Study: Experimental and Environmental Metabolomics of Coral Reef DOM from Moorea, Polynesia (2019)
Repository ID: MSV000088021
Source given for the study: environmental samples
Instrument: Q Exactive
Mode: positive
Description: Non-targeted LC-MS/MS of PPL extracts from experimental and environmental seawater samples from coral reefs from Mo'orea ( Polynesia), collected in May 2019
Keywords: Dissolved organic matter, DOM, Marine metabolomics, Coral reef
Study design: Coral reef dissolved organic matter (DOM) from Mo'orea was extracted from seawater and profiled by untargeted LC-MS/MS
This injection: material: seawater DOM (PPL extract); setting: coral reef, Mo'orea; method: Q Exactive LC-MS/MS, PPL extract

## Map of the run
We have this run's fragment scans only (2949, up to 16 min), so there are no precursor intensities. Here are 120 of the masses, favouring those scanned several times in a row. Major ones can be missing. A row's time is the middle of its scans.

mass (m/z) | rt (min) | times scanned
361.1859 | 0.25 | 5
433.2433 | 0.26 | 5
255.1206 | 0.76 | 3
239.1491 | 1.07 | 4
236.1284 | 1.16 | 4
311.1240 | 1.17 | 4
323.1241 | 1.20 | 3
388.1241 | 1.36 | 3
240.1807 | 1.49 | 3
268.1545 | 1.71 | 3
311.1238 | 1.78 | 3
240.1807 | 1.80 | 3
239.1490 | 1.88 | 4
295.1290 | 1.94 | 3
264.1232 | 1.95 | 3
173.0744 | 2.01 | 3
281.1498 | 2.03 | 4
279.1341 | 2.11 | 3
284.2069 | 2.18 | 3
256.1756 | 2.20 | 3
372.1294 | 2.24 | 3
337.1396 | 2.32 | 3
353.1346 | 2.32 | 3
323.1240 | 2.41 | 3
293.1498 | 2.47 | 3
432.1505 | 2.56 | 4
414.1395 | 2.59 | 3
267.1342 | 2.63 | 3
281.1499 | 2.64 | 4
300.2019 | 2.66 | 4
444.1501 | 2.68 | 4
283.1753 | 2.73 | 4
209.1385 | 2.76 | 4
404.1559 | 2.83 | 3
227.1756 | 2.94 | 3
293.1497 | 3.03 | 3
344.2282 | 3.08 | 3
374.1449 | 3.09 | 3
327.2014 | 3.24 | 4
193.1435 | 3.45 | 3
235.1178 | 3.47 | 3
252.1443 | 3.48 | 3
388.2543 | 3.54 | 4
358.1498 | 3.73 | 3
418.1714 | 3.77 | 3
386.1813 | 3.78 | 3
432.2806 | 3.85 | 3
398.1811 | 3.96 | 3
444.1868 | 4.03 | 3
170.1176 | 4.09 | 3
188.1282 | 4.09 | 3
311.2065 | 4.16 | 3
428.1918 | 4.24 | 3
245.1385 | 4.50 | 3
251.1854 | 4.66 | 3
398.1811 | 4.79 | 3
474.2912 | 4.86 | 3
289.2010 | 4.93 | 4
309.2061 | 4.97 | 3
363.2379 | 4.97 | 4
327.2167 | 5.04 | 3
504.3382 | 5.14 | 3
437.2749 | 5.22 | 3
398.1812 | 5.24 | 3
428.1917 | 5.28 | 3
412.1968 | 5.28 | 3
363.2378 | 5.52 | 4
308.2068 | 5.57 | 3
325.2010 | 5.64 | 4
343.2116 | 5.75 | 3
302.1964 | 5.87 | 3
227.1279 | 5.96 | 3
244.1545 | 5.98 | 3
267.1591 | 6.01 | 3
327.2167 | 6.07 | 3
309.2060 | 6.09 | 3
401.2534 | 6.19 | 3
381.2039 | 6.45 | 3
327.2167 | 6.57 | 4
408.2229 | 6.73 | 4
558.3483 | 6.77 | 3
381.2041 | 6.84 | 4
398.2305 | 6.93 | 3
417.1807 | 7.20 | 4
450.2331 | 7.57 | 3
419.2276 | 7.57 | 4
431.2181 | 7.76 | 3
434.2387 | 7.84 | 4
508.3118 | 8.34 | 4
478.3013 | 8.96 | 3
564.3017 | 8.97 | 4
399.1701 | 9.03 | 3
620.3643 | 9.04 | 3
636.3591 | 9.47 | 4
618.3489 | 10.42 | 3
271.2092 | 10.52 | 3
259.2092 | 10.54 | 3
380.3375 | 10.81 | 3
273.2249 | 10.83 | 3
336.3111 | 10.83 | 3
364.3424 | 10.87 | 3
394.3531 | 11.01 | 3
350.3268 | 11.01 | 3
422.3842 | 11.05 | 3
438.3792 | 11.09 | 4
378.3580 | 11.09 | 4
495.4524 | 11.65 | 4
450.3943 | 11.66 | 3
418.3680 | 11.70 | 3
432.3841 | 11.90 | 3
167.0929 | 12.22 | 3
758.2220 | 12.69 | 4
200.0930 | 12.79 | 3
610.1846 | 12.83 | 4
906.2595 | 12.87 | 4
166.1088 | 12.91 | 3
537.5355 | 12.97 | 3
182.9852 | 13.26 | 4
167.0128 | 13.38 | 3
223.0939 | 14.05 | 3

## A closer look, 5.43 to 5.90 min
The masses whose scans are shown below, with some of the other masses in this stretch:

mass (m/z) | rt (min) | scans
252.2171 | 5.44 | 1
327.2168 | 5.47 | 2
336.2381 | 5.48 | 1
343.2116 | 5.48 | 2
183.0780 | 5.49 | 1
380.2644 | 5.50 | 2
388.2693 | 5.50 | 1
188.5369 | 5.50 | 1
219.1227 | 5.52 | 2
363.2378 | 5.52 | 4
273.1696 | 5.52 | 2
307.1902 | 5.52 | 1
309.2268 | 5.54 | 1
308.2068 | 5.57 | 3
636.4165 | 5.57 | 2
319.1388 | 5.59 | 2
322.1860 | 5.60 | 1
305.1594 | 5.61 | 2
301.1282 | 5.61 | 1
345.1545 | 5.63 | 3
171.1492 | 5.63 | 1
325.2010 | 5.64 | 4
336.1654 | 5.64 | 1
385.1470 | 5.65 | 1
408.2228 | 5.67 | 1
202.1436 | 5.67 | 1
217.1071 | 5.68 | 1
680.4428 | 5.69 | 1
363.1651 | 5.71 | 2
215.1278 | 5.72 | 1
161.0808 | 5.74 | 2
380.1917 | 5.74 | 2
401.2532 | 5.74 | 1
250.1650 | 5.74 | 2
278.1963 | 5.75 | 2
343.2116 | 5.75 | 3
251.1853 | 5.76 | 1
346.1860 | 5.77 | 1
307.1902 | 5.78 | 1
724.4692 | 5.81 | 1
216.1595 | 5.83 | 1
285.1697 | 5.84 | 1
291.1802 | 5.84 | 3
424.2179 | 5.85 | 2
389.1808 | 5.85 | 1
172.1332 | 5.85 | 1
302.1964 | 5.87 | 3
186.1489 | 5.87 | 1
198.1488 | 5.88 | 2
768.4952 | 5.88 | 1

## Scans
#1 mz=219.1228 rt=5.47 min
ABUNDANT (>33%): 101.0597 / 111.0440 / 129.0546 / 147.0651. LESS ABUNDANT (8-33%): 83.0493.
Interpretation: C10H19O5+; most likely C10H18O5 as [M+H]+. No structure assigned. Estimated probability 0.99.
Peaks: 83.0493 = C5H7O+ | 101.0597 = C5H9O2+ | 111.0440 = C6H7O2+ | 147.0651 = C6H11O4+ loss of C4H8O

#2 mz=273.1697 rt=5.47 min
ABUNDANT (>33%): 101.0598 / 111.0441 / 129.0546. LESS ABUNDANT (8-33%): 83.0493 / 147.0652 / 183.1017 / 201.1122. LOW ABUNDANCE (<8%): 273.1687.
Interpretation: Composition C14H25O5+; not identified further. Estimated probability 0.98.
Peaks: 83.0493 = C5H7O+ | 101.0598 = C5H9O2+ | 111.0441 = C6H7O2+ | 147.0652 = C6H11O4+ | 183.1017 = C10H15O3+ loss of C4H10O2 | 201.1122 = C10H17O4+ loss of C4H8O | 273.1687 = precursor

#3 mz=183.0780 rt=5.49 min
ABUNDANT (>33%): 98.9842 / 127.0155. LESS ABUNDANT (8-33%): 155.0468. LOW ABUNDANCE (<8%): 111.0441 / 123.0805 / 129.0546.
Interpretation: C6H15O4P, seen as [M+H]+; assigned to Triethyl phosphate, CCOP(=O)(OCC)OCC. Estimated probability 0.98. Likely class: Organic phosphoric acids and derivatives.
Possible structures for C6H15O4P [M+H]+ (probability): Triethyl phosphate, CCOP(=O)(OCC)OCC 0.98 | not listed 0.02
Peaks: 98.9842 = H4O4P+ loss of C6H12 | 127.0155 = C2H8O4P+ loss of C4H8 | 155.0468 = C4H12O4P+ loss of C2H4

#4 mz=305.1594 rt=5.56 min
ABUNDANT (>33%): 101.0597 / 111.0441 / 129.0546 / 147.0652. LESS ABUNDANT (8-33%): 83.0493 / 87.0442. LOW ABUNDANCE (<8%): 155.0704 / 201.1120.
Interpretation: C14H25O7+; most likely C14H24O7 as [M+H]+. No structure assigned. Estimated probability 0.98.
Peaks: 83.0493 = C5H7O+ | 87.0442 = C4H7O2+ | 101.0597 = C5H9O2+ | 111.0441 = C6H7O2+ | 147.0652 = C6H11O4+ | 201.1120 = C10H17O4+

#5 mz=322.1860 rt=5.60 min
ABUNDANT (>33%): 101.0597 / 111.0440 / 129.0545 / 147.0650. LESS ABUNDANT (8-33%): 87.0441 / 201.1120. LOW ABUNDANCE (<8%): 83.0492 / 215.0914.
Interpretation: Elutes with scan 4, and together they fit one molecule, C14H24O7, as [M+H]+ there and [M+NH4]+ here. The ion is then C14H28NO7+.
Peaks: 83.0492 = C5H7O+ | 87.0441 = C4H7O2+ | 101.0597 = C5H9O2+ | 111.0440 = C6H7O2+ | 147.0650 = C6H11O4+ | 201.1120 = C10H17O4+

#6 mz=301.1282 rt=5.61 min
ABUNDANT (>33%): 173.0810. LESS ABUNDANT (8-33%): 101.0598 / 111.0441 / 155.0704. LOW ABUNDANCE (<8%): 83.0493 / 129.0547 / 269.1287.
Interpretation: C14H21O7+; most likely C14H20O7 as [M+H]+. No structure assigned. Estimated probability 0.77.
Peaks: 83.0493 = C5H7O+ | 101.0598 = C5H9O2+ | 111.0441 = C6H7O2+ | 155.0704 = C8H11O3+ | 173.0810 = C8H13O4+

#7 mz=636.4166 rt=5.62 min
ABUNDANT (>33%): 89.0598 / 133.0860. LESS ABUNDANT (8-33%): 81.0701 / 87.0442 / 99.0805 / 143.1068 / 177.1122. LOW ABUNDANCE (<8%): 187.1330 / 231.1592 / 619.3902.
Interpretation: C28H62NO14+; most likely C28H58O14 as [M+NH4]+. No structure assigned. Estimated probability 0.99.
Peaks: 81.0701 = C6H9+ | 87.0442 = C4H7O2+ | 89.0598 = C4H9O2+ | 99.0805 = C6H11O+ | 133.0860 = C6H13O3+ | 143.1068 = C8H15O2+ | 177.1122 = C8H17O4+ | 187.1330 = C10H19O3+ | 231.1592 = C12H23O4+ | 619.3902 = C28H59O14+ loss of NH3

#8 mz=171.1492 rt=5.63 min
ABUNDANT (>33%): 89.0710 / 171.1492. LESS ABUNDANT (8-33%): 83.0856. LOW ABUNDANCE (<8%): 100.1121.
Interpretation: C9H19N2O+; most likely C9H18N2O as [M+H]+. No structure assigned. Estimated probability 0.93.
Possible structures for C9H18N2O [M+H]+ (probability): 2-amino-N-cyclohexylpropanamide, CC(N)C(=O)NC1CCCCC1 0.08 | 2-(methylamino)-N-(1-methylcyclopentyl)acetamide, CNCC(=O)NC1(C)CCCC1 0.04 | 1-Cyclohexyl-3-ethylurea, CCNC(=O)NC1CCCCC1 0.04 | not listed 0.84
Peaks: 83.0856 = C6H11+ loss of C3H8N2O | 89.0710 = C3H9N2O+ loss of C6H10 | 171.1492 = precursor

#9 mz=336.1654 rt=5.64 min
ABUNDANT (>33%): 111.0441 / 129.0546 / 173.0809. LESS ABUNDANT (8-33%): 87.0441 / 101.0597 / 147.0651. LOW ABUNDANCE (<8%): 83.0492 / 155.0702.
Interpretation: Composition C14H26NO8+; not identified further. Estimated probability 1.00. Likely class: Carboxylic acids and derivatives.
Peaks: 83.0492 = C5H7O+ | 87.0441 = C4H7O2+ | 101.0597 = C5H9O2+ | 111.0441 = C6H7O2+ | 147.0651 = C6H11O4+ | 155.0702 = C8H11O3+ | 173.0809 = C8H13O4+

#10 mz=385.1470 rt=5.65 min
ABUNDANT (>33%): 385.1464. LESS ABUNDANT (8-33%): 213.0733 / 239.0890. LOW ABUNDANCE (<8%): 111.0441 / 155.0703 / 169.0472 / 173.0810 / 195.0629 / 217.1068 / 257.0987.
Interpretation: C16H26NaO9+; most likely C16H26O9 as [M+Na]+. No structure assigned. Estimated probability 1.00. Likely class: Carboxylic acids and derivatives.
Possible structures for C16H26O9 [M+Na]+ (probability): O=C(O)CCCCC(=O)OCCOC(=O)CCCCC(=O)OCCO (in silico) 0.19 | not listed 0.81
Peaks: 111.0441 = C6H7O2+ | 155.0703 = C8H11O3+ | 169.0472 = C6H10NaO4+ | 173.0810 = C8H13O4+ | 195.0629 = C8H12NaO4+ | 213.0733 = C8H14NaO5+ | 217.1068 = C10H17O5+ | 239.0890 = C10H16NaO5+ | 385.1464 = precursor

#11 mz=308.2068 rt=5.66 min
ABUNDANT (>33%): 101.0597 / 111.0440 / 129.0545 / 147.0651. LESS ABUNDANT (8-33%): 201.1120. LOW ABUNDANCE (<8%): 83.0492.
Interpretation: C14H30NO6+; most likely C14H26O6 as [M+NH4]+. No structure assigned. Estimated probability 0.99. Likely class: Fatty Acyls.
Possible structures for C14H26O6 [M+NH4]+ (probability): AA-BD2 linear, O=C(CCCCC(=O)OCCCCO)OCCCCO 0.08 | bis(1-hydroxybutyl) hexanedioate, CCCC(O)OC(=O)CCCCC(=O)OC(O)CCC 0.05 | not listed 0.87
Peaks: 83.0492 = C5H7O+ | 101.0597 = C5H9O2+ | 111.0440 = C6H7O2+ | 147.0651 = C6H11O4+

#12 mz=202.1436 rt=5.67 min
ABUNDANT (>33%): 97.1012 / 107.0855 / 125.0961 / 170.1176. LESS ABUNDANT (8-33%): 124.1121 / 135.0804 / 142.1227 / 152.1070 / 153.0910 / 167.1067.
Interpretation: Composition C10H20NO3+; not identified further. Estimated probability 1.00. Likely class: Fatty Acyls.
Peaks: 97.1012 = C7H13+ | 107.0855 = C8H11+ | 124.1121 = C8H14N+ loss of C2H6O3 | 125.0961 = C8H13O+ loss of C2H7NO2 | 135.0804 = C9H11O+ | 142.1227 = C8H16NO+ loss of C2H4O2 | 152.1070 = C9H14NO+ | 153.0910 = C9H13O2+ | 167.1067 = C10H15O2+ loss of H2O + NH3 | 170.1176 = C9H16NO2+ loss of CH4O

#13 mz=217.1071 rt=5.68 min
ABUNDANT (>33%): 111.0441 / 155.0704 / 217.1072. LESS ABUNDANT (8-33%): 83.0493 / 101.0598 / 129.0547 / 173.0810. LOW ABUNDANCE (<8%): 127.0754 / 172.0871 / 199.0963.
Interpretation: Composition C10H17O5+; not identified further. Estimated probability 0.99.
Peaks: 83.0493 = C5H7O+ | 101.0598 = C5H9O2+ | 111.0441 = C6H7O2+ | 127.0754 = C7H11O2+ loss of C3H6O3 | 155.0704 = C8H11O3+ loss of C2H6O2 | 173.0810 = C8H13O4+ loss of C2H4O | 199.0963 = C10H15O4+ loss of H2O | 217.1072 = precursor

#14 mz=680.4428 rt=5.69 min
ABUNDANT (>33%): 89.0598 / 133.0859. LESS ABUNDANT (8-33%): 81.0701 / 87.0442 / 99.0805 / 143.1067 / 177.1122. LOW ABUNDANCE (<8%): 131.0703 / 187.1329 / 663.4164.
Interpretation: [M+NH4]+ of C30H62O15; a weak lead is OCCOCCOCCOCCOCCOCCOCCCCOCCOCCOCCOCCOCCOCCOCCO or something close to it. Estimated probability 0.52. Likely class: Organooxygen compounds.
Peaks: 81.0701 = C6H9+ | 87.0442 = C4H7O2+ | 89.0598 = C4H9O2+ | 99.0805 = C6H11O+ | 131.0703 = C6H11O3+ | 133.0859 = C6H13O3+ | 143.1067 = C8H15O2+ | 177.1122 = C8H17O4+ | 187.1329 = C10H19O3+ | 663.4164 = C30H63O15+ loss of NH3

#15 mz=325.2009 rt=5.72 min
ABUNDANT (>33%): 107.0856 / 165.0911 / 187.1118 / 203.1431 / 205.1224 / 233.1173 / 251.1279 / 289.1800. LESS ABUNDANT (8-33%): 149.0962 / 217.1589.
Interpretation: Composition C18H29O5+; not identified further. Estimated probability 0.99.
Peaks: 107.0856 = C8H11+ | 149.0962 = C10H13O+ | 165.0911 = C10H13O2+ | 203.1431 = C14H19O+ | 205.1224 = C13H17O2+ | 217.1589 = C15H21O+ | 251.1279 = C14H19O4+ loss of C4H10O | 289.1800 = C18H25O3+ loss of 2 H2O

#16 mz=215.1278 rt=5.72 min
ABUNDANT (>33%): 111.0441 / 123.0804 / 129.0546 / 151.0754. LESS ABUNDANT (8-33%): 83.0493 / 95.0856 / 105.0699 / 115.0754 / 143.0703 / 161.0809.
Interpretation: Composition C11H19O4+; not identified further. Estimated probability 0.99.
Peaks: 83.0493 = C5H7O+ | 95.0856 = C7H11+ | 105.0699 = C8H9+ | 111.0441 = C6H7O2+ | 115.0754 = C6H11O2+ | 123.0804 = C8H11O+ loss of C3H8O3 | 143.0703 = C7H11O3+ loss of C4H8O | 151.0754 = C9H11O2+ | 161.0809 = C7H13O4+ loss of C4H6

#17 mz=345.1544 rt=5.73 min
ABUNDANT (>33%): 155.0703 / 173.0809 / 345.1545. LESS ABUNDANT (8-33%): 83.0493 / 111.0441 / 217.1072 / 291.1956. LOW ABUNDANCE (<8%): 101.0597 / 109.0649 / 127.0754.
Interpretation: Composition C16H25O8+; not identified further. Estimated probability 0.99.
Peaks: 83.0493 = C5H7O+ | 101.0597 = C5H9O2+ | 109.0649 = C7H9O+ | 111.0441 = C6H7O2+ | 127.0754 = C7H11O2+ | 155.0703 = C8H11O3+ | 173.0809 = C8H13O4+ | 217.1072 = C10H17O5+ | 345.1545 = precursor

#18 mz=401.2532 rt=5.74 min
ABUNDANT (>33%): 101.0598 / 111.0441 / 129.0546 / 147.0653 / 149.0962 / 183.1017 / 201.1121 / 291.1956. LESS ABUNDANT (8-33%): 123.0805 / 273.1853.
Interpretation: Composition C21H37O7+; not identified further. Estimated probability 0.91.
Peaks: 101.0598 = C5H9O2+ | 111.0441 = C6H7O2+ | 123.0805 = C8H11O+ | 147.0653 = C6H11O4+ | 149.0962 = C10H13O+ | 183.1017 = C10H15O3+ | 201.1121 = C10H17O4+ | 273.1853 = C18H25O2+ | 291.1956 = C18H27O3+

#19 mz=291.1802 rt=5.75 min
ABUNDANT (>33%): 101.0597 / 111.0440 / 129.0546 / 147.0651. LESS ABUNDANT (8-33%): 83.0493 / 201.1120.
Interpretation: C14H27O6+; most likely C14H26O6 as [M+H]+. No structure assigned. Estimated probability 0.99. Likely class: Fatty Acyls.
Peaks: 83.0493 = C5H7O+ | 101.0597 = C5H9O2+ | 111.0440 = C6H7O2+ | 147.0651 = C6H11O4+ | 201.1120 = C10H17O4+ loss of C4H10O2

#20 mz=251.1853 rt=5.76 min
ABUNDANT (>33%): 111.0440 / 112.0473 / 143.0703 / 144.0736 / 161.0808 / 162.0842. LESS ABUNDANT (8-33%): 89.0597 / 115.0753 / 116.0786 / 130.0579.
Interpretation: C12H27O5+; most likely C12H26O5 as [M+H]+. No structure assigned. Much of the strong signal is not assigned to this ion.

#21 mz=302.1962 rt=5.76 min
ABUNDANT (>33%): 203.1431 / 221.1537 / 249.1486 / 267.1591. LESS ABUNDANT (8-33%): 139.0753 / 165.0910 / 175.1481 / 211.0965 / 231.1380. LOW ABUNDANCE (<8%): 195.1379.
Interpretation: C15H28NO5+; most likely C15H24O5 as [M+NH4]+. No structure assigned. Estimated probability 1.00.
Peaks: 139.0753 = C8H11O2+ | 165.0910 = C10H13O2+ | 175.1481 = C13H19+ | 195.1379 = C12H19O2+ | 203.1431 = C14H19O+ | 221.1537 = C14H21O2+ | 231.1380 = C15H19O2+ | 249.1486 = C15H21O3+ loss of 2 H2O + NH3 | 267.1591 = C15H23O4+ loss of H2O + NH3

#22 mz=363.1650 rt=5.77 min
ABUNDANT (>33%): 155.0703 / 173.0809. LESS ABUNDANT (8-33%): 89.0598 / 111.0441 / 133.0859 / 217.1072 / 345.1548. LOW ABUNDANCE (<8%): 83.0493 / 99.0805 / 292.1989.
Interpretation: Elutes with scan 10, and together they fit one molecule, C16H26O9, as [M+Na]+ there and [M+H]+ here. [M+H]+ of C16H26O9; best candidate, uncertain: O=C(O)CCCCC(=O)OCCOCCOC(=O)CCCCC(=O)O. Estimated probability 0.57. Likely class: Carboxylic acids and derivatives.
Possible structures for C16H26O9 [M+H]+ (probability): O=C(O)CCCCC(=O)OCCOCCOC(=O)CCCCC(=O)O 0.57 | not listed 0.43
Peaks: 83.0493 = C5H7O+ | 89.0598 = C4H9O2+ | 99.0805 = C6H11O+ | 111.0441 = C6H7O2+ | 133.0859 = C6H13O3+ | 155.0703 = C8H11O3+ | 173.0809 = C8H13O4+ | 217.1072 = C10H17O5+ | 345.1548 = C16H25O8+ loss of H2O

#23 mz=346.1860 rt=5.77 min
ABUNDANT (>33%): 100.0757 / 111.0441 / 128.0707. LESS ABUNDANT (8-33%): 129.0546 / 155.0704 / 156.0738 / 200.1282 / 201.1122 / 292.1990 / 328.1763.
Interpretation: Composition C16H28NO7+; not identified further. Estimated probability 1.00.
Peaks: 100.0757 = C5H10NO+ | 111.0441 = C6H7O2+ | 128.0707 = C6H10NO2+ | 155.0704 = C8H11O3+ | 200.1282 = C10H18NO3+ | 201.1122 = C10H17O4+ | 328.1763 = C16H26NO6+ loss of H2O

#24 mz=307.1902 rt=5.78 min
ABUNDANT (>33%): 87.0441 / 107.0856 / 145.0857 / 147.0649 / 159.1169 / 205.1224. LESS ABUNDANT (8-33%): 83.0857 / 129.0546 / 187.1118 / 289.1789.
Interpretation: Composition C18H27O4+; not identified further. Estimated probability 1.00.
Peaks: 83.0857 = C6H11+ | 87.0441 = C4H7O2+ | 107.0856 = C8H11+ | 145.0857 = C7H13O3+ | 147.0649 = C6H11O4+ | 159.1169 = C12H15+ | 187.1118 = C13H15O+ | 205.1224 = C13H17O2+

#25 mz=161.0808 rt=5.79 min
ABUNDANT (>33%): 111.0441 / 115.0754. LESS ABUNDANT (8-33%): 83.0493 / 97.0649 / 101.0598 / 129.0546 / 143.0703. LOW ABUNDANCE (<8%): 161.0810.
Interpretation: Composition C7H13O4+; not identified further. May be an in-source fragment. Estimated probability 1.00.
Peaks: 83.0493 = C5H7O+ loss of C2H6O3 | 97.0649 = C6H9O+ loss of CH2O2 + H2O | 101.0598 = C5H9O2+ loss of C2H4O2 | 111.0441 = C6H7O2+ | 115.0754 = C6H11O2+ loss of CH2O2 | 143.0703 = C7H11O3+ loss of H2O | 161.0810 = precursor

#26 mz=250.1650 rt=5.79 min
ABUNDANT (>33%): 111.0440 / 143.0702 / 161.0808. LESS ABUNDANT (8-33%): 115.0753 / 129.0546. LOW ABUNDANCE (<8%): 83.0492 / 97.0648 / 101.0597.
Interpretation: C11H24NO5+; most likely C11H20O5 as [M+NH4]+. No structure assigned. Estimated probability 0.99.
Possible structures for C11H20O5 [M+NH4]+ (probability): 7-(4-hydroxybutoxy)-7-oxoheptanoic acid, O=C(O)CCCCCC(=O)OCCCCO 0.11 | 6-O-(4-hydroxybutyl) 1-O-methyl hexanedioate, COC(=O)CCCCC(=O)OCCCCO 0.08 | not listed 0.81
Peaks: 83.0492 = C5H7O+ | 97.0648 = C6H9O+ | 111.0440 = C6H7O2+ | 115.0753 = C6H11O2+ | 161.0808 = C7H13O4+ loss of C4H11NO

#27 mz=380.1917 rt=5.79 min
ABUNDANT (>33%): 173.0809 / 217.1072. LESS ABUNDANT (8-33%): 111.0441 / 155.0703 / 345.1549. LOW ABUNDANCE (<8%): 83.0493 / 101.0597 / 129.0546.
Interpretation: Comes out with scan 22, and together they fit one molecule, C16H26O9, as [M+H]+ there and [M+NH4]+ here. [M+NH4]+ of C16H26O9, probably O=C(O)CCCCC(=O)OCCOCCOC(=O)CCCCC(=O)O. Estimated probability 0.79. Likely class: Carboxylic acids and derivatives.
Possible structures for C16H26O9 [M+NH4]+ (probability): O=C(O)CCCCC(=O)OCCOCCOC(=O)CCCCC(=O)O 0.79 | not listed 0.21
Peaks: 111.0441 = C6H7O2+ | 155.0703 = C8H11O3+ | 173.0809 = C8H13O4+ | 217.1072 = C10H17O5+ | 345.1549 = C16H25O8+ loss of H2O + NH3

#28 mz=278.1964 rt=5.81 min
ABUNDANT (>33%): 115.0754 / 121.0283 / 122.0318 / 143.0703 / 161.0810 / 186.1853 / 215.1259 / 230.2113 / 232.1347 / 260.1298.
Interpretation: Composition C13H28NO5+; not identified further. Estimated probability 0.91.
Peaks: 115.0754 = C6H11O2+ | 121.0283 = C7H5O2+ | 143.0703 = C7H11O3+ | 161.0810 = C7H13O4+ | 186.1853 = C11H24NO+ loss of C2H4O4

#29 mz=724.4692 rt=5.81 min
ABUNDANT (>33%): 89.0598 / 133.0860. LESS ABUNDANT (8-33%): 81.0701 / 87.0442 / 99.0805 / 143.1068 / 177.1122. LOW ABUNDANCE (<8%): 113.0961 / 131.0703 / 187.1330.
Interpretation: C32H70NO16+; most likely C32H66O16 as [M+NH4]+. No structure assigned. Estimated probability 0.80. Likely class: Organooxygen compounds.
Peaks: 81.0701 = C6H9+ | 87.0442 = C4H7O2+ | 89.0598 = C4H9O2+ | 99.0805 = C6H11O+ | 131.0703 = C6H11O3+ | 133.0860 = C6H13O3+ | 143.1068 = C8H15O2+ | 177.1122 = C8H17O4+ | 187.1330 = C10H19O3+

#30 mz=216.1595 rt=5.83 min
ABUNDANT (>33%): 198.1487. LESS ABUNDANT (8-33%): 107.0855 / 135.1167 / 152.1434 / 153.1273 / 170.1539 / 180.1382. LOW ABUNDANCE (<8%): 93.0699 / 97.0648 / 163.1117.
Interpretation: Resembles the [M+H]+ spectrum of a known compound (CCCC(C)CC(CN)CC(=O)O, m/z 188.1645); the precursor differs by +CO. 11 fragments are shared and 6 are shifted. Formula C11H21NO3, [M+H]+. Treat the relationship as a lead only.
Peaks: 93.0699 = C7H9+ | 97.0648 = C6H9O+ | 107.0855 = C8H11+ | 135.1167 = C10H15+ | 152.1434 = C10H18N+ loss of CH2O2 + H2O | 153.1273 = C10H17O+ loss of CH5NO2 | 163.1117 = C11H15O+ loss of 2 H2O + NH3 | 170.1539 = C10H20NO+ loss of CH2O2 | 180.1382 = C11H18NO+ loss of 2 H2O | 198.1487 = C11H20NO2+ loss of H2O

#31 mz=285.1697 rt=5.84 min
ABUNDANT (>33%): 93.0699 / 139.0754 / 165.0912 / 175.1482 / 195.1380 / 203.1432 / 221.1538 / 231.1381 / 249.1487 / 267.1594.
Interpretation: Appears at about the same time as scan 21, and the two masses fit one molecule, C15H24O5, as [M+NH4]+ there and [M+H]+ here. That would make the ion C15H25O5+.
Peaks: 93.0699 = C7H9+ | 139.0754 = C8H11O2+ | 165.0912 = C10H13O2+ | 175.1482 = C13H19+ | 195.1380 = C12H19O2+ loss of C3H6O3 | 203.1432 = C14H19O+ | 221.1538 = C14H21O2+ loss of CH2O2 + H2O | 231.1381 = C15H19O2+ loss of 3 H2O | 249.1487 = C15H21O3+ loss of 2 H2O | 267.1594 = C15H23O4+ loss of H2O

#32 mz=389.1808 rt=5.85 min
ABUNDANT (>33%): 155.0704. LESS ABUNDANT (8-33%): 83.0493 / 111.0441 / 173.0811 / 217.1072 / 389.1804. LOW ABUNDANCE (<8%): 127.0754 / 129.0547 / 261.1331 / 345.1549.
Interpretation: [M+H]+ of C18H28O9; a weak lead is 1,4,7,14,17-pentaoxacyclotricosane-8,13,18,23-tetrone, O=C1CCCCC(=O)OCCOC(=O)CCCCC(=O)OCCOCCO1 or something close to it. Estimated probability 0.51. Likely class: Carboxylic acids and derivatives.
Possible structures (probability): 1,4,7,14,17-pentaoxacyclotricosane-8,13,18,23-tetrone, O=C1CCCCC(=O)OCCOC(=O)CCCCC(=O)OCCOCCO1 as [M+H]+ 0.12 | O=C(CCCCC(=O)OCCOC(=O)CCCCC(=O)OCCO)OCCO as [M+H-H2O]+ 0.05 | O=C(O)CCCCC(=O)OCCOCCOCCOC(=O)CCCCC(=O)O as [M+H-H2O]+ 0.04 | not listed 0.79
Peaks: 83.0493 = C5H7O+ | 111.0441 = C6H7O2+ | 127.0754 = C7H11O2+ | 155.0704 = C8H11O3+ | 173.0811 = C8H13O4+ | 217.1072 = C10H17O5+ | 345.1549 = C16H25O8+ loss of C2H4O | 389.1804 = precursor

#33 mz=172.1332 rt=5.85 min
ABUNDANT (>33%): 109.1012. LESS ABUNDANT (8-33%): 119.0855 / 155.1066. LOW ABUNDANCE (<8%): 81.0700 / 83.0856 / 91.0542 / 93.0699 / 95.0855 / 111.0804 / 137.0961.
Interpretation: C9H18NO2+; most likely C9H14O2 as [M+NH4]+. No structure assigned. Estimated probability 0.83.
Peaks: 81.0700 = C6H9+ loss of C3H9NO2 | 83.0856 = C6H11+ loss of C3H7NO2 | 95.0855 = C7H11+ loss of C2H7NO2 | 109.1012 = C8H13+ loss of CH5NO2 | 111.0804 = C7H11O+ loss of C2H7NO | 119.0855 = C9H11+ loss of 2 H2O + NH3 | 137.0961 = C9H13O+ loss of H2O + NH3 | 155.1066 = C9H15O2+ loss of NH3

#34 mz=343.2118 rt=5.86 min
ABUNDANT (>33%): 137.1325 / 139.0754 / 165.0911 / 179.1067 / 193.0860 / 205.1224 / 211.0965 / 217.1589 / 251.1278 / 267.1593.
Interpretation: C18H31O6+; most likely C18H30O6 as [M+H]+. No structure assigned. Estimated probability 0.79.
Peaks: 137.1325 = C10H17+ | 139.0754 = C8H11O2+ | 165.0911 = C10H13O2+ | 179.1067 = C11H15O2+ | 211.0965 = C11H15O4+ | 217.1589 = C15H21O+ | 267.1593 = C15H23O4+ loss of C3H8O2

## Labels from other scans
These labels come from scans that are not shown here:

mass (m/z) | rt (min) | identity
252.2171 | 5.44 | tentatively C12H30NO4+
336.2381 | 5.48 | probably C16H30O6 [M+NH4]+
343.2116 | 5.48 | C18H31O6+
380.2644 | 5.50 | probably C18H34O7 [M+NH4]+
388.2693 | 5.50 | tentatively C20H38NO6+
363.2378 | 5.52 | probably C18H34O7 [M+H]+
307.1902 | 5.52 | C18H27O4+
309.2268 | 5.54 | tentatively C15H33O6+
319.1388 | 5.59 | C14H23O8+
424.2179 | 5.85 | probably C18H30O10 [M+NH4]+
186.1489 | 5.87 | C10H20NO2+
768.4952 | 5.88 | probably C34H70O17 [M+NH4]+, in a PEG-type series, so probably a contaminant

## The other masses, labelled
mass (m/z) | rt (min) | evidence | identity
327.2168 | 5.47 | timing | probably [M+H-2H2O]+ of the molecule that gives 380.2644 (C18H34O7)
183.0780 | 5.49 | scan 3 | Triethyl phosphate, C6H15O4P [M+H]+, usually a lab contaminant
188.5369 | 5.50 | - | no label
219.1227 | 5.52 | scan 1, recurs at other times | probably C10H18O5 [M+H]+ (perhaps background, or a peak's tail)
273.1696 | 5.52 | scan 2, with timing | probably [M+H-H2O]+ of the molecule that gives 308.2068 (C14H26O6)
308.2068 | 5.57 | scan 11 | probably C14H26O6 [M+NH4]+
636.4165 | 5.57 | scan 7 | probably C28H58O14 [M+NH4]+, in a PEG-type series, so probably a contaminant
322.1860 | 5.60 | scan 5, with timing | probably [M+NH4]+ of the molecule that gives 305.1594 (C14H24O7)
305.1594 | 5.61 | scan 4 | probably C14H24O7 [M+H]+
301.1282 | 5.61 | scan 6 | probably C14H20O7 [M+H]+
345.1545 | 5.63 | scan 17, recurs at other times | C16H25O8+ (perhaps background, or a peak's tail)
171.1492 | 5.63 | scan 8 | probably C9H18N2O [M+H]+
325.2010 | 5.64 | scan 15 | C18H29O5+
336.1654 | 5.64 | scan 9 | C14H26NO8+
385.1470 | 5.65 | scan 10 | probably C16H26O9 [M+Na]+
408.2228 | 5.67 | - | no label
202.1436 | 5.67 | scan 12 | C10H20NO3+
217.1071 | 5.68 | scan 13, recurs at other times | C10H17O5+ (perhaps background, or a peak's tail)
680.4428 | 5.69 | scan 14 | tentatively OCCOCCOCCOCCOCCOCCOCCCCOCCOCCOCCOCCOCCOCCOCCO or an isomer, C30H62O15 [M+NH4]+, usually a lab contaminant
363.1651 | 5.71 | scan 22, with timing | probably [M+H]+ of the molecule that gives 380.1917 (likely O=C(O)CCCCC(=O)OCCOCCOC(=O)CCCCC(=O)O), usually a lab contaminant
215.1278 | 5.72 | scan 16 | C11H19O4+
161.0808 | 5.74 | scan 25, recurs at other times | C7H13O4+ (perhaps background, or a peak's tail)
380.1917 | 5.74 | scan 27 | likely O=C(O)CCCCC(=O)OCCOCCOC(=O)CCCCC(=O)O, C16H26O9 [M+NH4]+, usually a lab contaminant
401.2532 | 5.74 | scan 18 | C21H37O7+
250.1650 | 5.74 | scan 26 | probably C11H20O5 [M+NH4]+
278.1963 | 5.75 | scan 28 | C13H28NO5+
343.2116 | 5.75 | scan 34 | probably C18H30O6 [M+H]+
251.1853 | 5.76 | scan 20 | probably C12H26O5 [M+H]+ (the spectrum may be mixed)
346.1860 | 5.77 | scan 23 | C16H28NO7+
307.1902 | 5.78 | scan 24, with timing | probably [M+H-2H2O]+ of the molecule that gives 343.2116 (C18H30O6)
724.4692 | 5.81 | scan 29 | probably C32H66O16 [M+NH4]+, in a PEG-type series, so probably a contaminant
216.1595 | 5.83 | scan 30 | probably C11H21NO3 [M+H]+
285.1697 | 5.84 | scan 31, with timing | probably [M+H]+ of the molecule that gives 302.1964 (C15H24O5)
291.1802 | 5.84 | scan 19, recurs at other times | probably C14H26O6 [M+H]+ (perhaps background, or a peak's tail)
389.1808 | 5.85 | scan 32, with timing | tentatively 1,4,7,14,17-pentaoxacyclotricosane-8,13,18,23-tetrone or an isomer, C18H28O9 [M+H]+, usually a lab contaminant, though it may just be [M+H-H2O]+ of the molecule that gives 424.2179 (C18H30O10)
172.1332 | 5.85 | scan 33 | probably C9H14O2 [M+NH4]+
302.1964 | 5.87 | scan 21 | probably C15H24O5 [M+NH4]+
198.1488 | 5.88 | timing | probably [M+H-H2O]+ of the molecule that gives 216.1595 (C11H21NO3)

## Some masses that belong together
- At 5.50 min, 2 masses probably come from one molecule, C18H34O7: 380.2644 [M+NH4]+ and 327.2168 [M+H-2H2O]+.
- At 5.57 min, 2 masses probably come from one molecule, C14H26O6: 308.2068 [M+NH4]+ and 273.1696 [M+H-H2O]+.
- At 5.61 min, 2 masses probably come from one molecule, C14H24O7: 305.1594 [M+H]+ and 322.1860 [M+NH4]+.
- At 5.74 min, 2 masses probably come from one molecule, likely O=C(O)CCCCC(=O)OCCOCCOC(=O)CCCCC(=O)O (C16H26O9), usually a lab contaminant: 380.1917 [M+NH4]+ and 363.1651 [M+H]+.
- At 5.75 min, 2 masses probably come from one molecule, C18H30O6: 343.2116 [M+H]+ and 307.1902 [M+H-2H2O]+.
- At 5.83 min, 2 masses probably come from one molecule, C11H21NO3: 216.1595 [M+H]+ and 198.1488 [M+H-H2O]+.
- At 5.87 min, 2 masses probably come from one molecule, C15H24O5: 302.1964 [M+NH4]+ and 285.1697 [M+H]+.